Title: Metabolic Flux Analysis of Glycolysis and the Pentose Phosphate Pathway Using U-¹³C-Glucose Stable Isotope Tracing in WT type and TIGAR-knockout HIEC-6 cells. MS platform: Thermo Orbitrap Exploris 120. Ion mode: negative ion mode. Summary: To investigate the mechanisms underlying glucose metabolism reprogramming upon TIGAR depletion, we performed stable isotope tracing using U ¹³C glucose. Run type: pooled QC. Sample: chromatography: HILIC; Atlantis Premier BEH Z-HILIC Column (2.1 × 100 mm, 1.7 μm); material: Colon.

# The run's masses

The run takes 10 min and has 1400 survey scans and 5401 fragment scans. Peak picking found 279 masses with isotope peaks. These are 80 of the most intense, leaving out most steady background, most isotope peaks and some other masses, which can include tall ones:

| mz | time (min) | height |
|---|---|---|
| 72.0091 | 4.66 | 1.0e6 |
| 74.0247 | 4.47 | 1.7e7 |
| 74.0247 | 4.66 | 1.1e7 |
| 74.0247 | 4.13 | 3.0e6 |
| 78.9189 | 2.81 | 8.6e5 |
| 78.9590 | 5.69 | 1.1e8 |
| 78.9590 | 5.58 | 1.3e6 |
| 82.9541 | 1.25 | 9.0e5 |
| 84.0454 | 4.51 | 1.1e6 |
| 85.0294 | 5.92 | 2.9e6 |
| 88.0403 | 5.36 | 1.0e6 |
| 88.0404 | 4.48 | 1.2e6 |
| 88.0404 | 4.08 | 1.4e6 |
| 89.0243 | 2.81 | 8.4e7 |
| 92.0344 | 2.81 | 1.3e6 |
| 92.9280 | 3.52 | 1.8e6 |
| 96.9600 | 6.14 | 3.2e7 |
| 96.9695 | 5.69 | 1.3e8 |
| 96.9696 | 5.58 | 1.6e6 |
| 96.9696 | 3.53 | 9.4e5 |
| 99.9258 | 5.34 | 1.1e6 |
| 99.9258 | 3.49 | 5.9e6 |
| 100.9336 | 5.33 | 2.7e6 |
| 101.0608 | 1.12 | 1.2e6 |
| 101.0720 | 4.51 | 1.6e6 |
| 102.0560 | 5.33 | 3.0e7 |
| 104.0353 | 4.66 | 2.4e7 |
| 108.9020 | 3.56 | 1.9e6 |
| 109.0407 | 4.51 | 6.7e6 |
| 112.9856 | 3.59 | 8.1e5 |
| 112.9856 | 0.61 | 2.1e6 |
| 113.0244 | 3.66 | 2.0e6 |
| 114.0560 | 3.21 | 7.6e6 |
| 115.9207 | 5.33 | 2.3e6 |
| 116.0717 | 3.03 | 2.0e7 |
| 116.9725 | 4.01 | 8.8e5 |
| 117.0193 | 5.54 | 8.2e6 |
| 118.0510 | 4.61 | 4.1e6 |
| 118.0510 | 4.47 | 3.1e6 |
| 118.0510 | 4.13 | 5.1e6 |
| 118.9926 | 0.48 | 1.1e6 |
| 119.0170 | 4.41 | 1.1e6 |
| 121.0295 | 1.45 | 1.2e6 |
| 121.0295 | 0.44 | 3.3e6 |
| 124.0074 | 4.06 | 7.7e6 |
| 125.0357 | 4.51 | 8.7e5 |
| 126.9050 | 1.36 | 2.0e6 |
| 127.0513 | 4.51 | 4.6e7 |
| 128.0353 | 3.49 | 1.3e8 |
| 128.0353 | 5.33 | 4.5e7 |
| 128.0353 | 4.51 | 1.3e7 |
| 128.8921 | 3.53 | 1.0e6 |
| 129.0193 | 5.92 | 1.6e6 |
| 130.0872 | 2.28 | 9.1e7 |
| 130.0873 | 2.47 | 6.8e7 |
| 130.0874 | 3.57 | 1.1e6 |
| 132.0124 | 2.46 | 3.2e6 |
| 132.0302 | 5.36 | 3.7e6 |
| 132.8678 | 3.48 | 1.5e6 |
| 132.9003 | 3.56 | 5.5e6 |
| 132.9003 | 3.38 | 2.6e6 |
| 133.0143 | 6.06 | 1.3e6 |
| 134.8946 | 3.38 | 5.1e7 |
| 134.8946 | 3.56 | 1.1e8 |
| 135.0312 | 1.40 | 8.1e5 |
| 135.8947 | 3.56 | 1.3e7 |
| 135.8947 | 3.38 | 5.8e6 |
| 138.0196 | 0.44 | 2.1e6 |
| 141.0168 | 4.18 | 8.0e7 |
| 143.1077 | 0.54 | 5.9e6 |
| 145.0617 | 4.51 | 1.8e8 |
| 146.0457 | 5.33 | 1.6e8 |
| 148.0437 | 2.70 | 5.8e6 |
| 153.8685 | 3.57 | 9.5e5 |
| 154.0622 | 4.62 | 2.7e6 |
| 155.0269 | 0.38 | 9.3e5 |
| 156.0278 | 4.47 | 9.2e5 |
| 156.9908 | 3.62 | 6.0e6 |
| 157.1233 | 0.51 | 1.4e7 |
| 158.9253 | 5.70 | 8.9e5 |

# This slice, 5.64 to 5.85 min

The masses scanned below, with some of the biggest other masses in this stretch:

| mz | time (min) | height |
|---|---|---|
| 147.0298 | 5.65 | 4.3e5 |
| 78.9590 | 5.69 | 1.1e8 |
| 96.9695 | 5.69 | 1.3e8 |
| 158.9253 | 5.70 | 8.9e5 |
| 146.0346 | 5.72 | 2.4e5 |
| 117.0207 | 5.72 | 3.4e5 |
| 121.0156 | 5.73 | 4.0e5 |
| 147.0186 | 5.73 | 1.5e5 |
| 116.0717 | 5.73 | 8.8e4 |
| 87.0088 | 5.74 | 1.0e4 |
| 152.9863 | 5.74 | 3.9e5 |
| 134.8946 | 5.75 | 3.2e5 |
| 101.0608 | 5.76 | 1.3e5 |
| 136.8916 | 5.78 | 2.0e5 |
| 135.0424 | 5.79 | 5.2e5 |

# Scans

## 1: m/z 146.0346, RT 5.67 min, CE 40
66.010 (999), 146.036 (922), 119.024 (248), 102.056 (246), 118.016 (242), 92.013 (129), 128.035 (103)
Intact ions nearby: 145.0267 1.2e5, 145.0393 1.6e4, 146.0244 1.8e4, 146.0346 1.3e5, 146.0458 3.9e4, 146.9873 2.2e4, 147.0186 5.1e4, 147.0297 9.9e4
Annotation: Precursor loses HCN to 119.024. Best ion formula, uncertain: C7H4N3O-.

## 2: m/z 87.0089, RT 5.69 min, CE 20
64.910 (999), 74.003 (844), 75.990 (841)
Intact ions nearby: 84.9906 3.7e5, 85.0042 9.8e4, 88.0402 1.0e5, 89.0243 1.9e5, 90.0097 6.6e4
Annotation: Best ion formula, uncertain: C3H3O3-. Some main peaks are unassigned, so the spectrum may be mixed.

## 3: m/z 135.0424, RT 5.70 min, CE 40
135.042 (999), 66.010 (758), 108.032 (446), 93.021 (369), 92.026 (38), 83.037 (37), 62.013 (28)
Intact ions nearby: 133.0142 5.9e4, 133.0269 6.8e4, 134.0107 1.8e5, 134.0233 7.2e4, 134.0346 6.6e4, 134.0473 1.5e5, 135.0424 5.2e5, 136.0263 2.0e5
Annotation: Ion C4H3N6-, likely [M-H]- of C4H4N6; structure open.

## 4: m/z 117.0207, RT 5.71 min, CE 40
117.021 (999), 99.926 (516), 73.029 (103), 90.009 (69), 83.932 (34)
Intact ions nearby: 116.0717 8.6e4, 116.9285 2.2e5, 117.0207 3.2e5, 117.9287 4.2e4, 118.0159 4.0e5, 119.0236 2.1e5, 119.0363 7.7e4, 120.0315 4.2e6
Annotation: Reads as inorganic or metal-containing ion. This scan alone may not settle the call.

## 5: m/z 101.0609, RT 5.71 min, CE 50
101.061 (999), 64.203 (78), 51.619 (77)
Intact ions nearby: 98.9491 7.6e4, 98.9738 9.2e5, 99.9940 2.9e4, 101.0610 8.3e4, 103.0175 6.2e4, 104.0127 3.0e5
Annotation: The ion is C5H9O2-. This scan alone may not settle the call.

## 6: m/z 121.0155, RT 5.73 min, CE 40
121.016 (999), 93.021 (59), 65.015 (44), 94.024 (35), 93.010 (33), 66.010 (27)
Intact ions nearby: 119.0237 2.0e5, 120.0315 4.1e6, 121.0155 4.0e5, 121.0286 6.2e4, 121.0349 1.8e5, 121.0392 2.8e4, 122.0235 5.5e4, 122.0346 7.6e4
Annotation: Precursor loses CO to 93.021. Best ion formula, uncertain: C4HN4O-.
Candidates for C4H2N4O [M-H]-, with the chance of each: O=C1N=Nc2nc[nH]c21 (in silico), p=0.05; OC1=NN=C2C=NN=C12 (in silico), p=0.04; 1H-imidazo[4,5-d]imidazol-5-one, O=C1N=c2nc[nH]c2=N1, p=0.03; O=C1N=CN=C2NN=C12 (in silico), p=0.03; something else, p=0.85

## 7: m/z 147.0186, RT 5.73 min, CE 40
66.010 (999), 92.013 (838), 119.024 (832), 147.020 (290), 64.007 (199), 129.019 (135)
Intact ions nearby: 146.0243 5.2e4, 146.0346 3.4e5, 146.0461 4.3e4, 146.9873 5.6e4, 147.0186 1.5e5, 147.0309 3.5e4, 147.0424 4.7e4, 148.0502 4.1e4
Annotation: Precursor loses CO to 119.024. The spectrum may be mixed.

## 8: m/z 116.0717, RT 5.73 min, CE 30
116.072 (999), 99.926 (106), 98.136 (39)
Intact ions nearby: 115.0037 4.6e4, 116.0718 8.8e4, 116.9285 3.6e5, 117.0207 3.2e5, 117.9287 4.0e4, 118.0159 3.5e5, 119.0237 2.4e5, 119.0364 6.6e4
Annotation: Best ion formula, uncertain: C5H10NO2-. This scan alone may not settle the call.

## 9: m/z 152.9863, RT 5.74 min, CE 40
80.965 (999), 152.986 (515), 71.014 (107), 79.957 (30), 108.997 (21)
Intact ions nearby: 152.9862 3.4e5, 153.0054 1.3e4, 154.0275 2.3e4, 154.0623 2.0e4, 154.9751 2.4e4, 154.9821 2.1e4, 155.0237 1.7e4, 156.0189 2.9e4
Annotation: Tentatively 3-Sulfopropanoic acid, O=C(O)CCS(=O)(=O)O (C3H6O5S, [M-H]-). Class: Organic sulfonic acids and derivatives.
Candidates for C3H6O5S [M-H]-, with the chance of each: 3-Sulfopropanoic acid, O=C(O)CCS(=O)(=O)O, p=0.58; 3-hydroxy-2-oxopropane-1-sulfonic acid, O=C(CO)CS(=O)(=O)O, p=0.05; something else, p=0.37

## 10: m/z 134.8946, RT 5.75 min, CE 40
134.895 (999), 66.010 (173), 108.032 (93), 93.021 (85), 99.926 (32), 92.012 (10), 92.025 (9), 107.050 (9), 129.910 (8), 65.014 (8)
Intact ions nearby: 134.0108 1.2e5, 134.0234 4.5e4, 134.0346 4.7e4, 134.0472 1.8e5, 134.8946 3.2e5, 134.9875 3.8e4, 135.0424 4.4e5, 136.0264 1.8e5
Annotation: Unassigned. The spectrum may be mixed.

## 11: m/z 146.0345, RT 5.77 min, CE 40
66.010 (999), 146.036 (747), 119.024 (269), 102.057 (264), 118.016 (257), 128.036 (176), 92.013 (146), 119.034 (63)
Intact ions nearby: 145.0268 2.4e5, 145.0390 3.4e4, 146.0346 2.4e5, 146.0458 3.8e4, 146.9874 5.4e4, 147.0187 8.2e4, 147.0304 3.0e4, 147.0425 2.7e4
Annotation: Precursor loses HCN to 119.024.

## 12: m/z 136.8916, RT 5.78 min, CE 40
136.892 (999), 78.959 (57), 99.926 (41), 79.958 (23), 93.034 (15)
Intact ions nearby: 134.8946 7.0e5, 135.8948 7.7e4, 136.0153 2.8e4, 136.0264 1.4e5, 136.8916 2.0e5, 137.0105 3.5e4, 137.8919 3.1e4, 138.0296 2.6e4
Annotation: Reads as inorganic or metal-containing ion.

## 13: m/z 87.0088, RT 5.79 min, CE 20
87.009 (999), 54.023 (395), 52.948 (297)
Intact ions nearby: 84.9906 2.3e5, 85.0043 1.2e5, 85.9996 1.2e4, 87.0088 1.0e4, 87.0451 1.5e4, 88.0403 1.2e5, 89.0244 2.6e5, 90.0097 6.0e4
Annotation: Best ion formula, uncertain: C3H3O3-. Another ion of the same compound would help confirm this. The spectrum may be mixed.

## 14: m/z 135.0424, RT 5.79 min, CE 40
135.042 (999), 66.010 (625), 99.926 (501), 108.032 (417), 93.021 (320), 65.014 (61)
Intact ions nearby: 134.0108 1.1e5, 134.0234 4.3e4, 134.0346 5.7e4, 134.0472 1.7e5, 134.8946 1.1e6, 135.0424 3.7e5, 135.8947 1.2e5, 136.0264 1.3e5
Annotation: Ion C4H3N6-, likely [M-H]- of C4H4N6; structure open.
Candidates for C4H4N6 [M-H]-, with the chance of each: [1,2,4]triazolo[1,5-a][1,3,5]triazin-7-amine, Nc1ncnc2ncnn12, p=0.05; 4,6-diamino-1,3,5-triazine-2-carbonitrile, N#Cc1nc(N)nc(N)n1, p=0.05; N=c1nc2nc[nH]nc-2[nH]1 (in silico), p=0.03; something else, p=0.87

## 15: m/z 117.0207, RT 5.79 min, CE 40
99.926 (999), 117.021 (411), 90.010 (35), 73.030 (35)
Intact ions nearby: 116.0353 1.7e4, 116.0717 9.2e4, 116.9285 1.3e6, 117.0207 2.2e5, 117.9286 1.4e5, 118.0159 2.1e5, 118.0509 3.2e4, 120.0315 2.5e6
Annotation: The ion is C5HN4-. Possibly formed in the source. The spectrum may be mixed.

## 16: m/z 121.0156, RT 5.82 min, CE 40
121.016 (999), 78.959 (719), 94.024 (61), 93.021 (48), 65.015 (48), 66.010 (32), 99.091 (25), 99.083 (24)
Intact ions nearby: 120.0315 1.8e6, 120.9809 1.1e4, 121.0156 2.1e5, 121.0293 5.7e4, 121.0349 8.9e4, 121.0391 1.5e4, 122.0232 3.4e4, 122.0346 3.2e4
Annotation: Best ion formula, uncertain: C4HN4O-. This scan alone may not settle the call.

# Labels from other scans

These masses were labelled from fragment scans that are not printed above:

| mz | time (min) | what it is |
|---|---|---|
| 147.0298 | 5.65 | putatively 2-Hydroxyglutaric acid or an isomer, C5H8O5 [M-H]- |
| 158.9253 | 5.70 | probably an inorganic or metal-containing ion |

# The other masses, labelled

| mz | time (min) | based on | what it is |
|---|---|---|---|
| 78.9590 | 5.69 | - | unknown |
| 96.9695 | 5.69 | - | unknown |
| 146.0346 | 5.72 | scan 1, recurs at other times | tentatively C7H4N3O- (perhaps background, or a peak's tail) |
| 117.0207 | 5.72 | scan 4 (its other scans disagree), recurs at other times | probably an inorganic or metal-containing ion (perhaps background, or a peak's tail) |
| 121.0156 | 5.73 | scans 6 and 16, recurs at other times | tentatively C4HN4O- (perhaps background, or a peak's tail) |
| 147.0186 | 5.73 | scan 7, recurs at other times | unknown (perhaps background, or a peak's tail) |
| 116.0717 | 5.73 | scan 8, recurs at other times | tentatively C5H10NO2- (perhaps background, or a peak's tail) |
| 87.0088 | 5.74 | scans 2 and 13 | tentatively C3H3O3- (the spectrum may be mixed) |
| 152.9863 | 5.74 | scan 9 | tentatively 3-Sulfopropanoic acid, C3H6O5S [M-H]- |
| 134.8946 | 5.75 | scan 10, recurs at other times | unknown (perhaps background, or a peak's tail) |
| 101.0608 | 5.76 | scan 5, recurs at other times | probably C5H9O2- (perhaps background, or a peak's tail) |
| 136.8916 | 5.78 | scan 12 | probably an inorganic or metal-containing ion |
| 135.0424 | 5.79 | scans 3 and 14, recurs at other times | probably C4H4N6 [M-H]- (perhaps background, or a peak's tail) |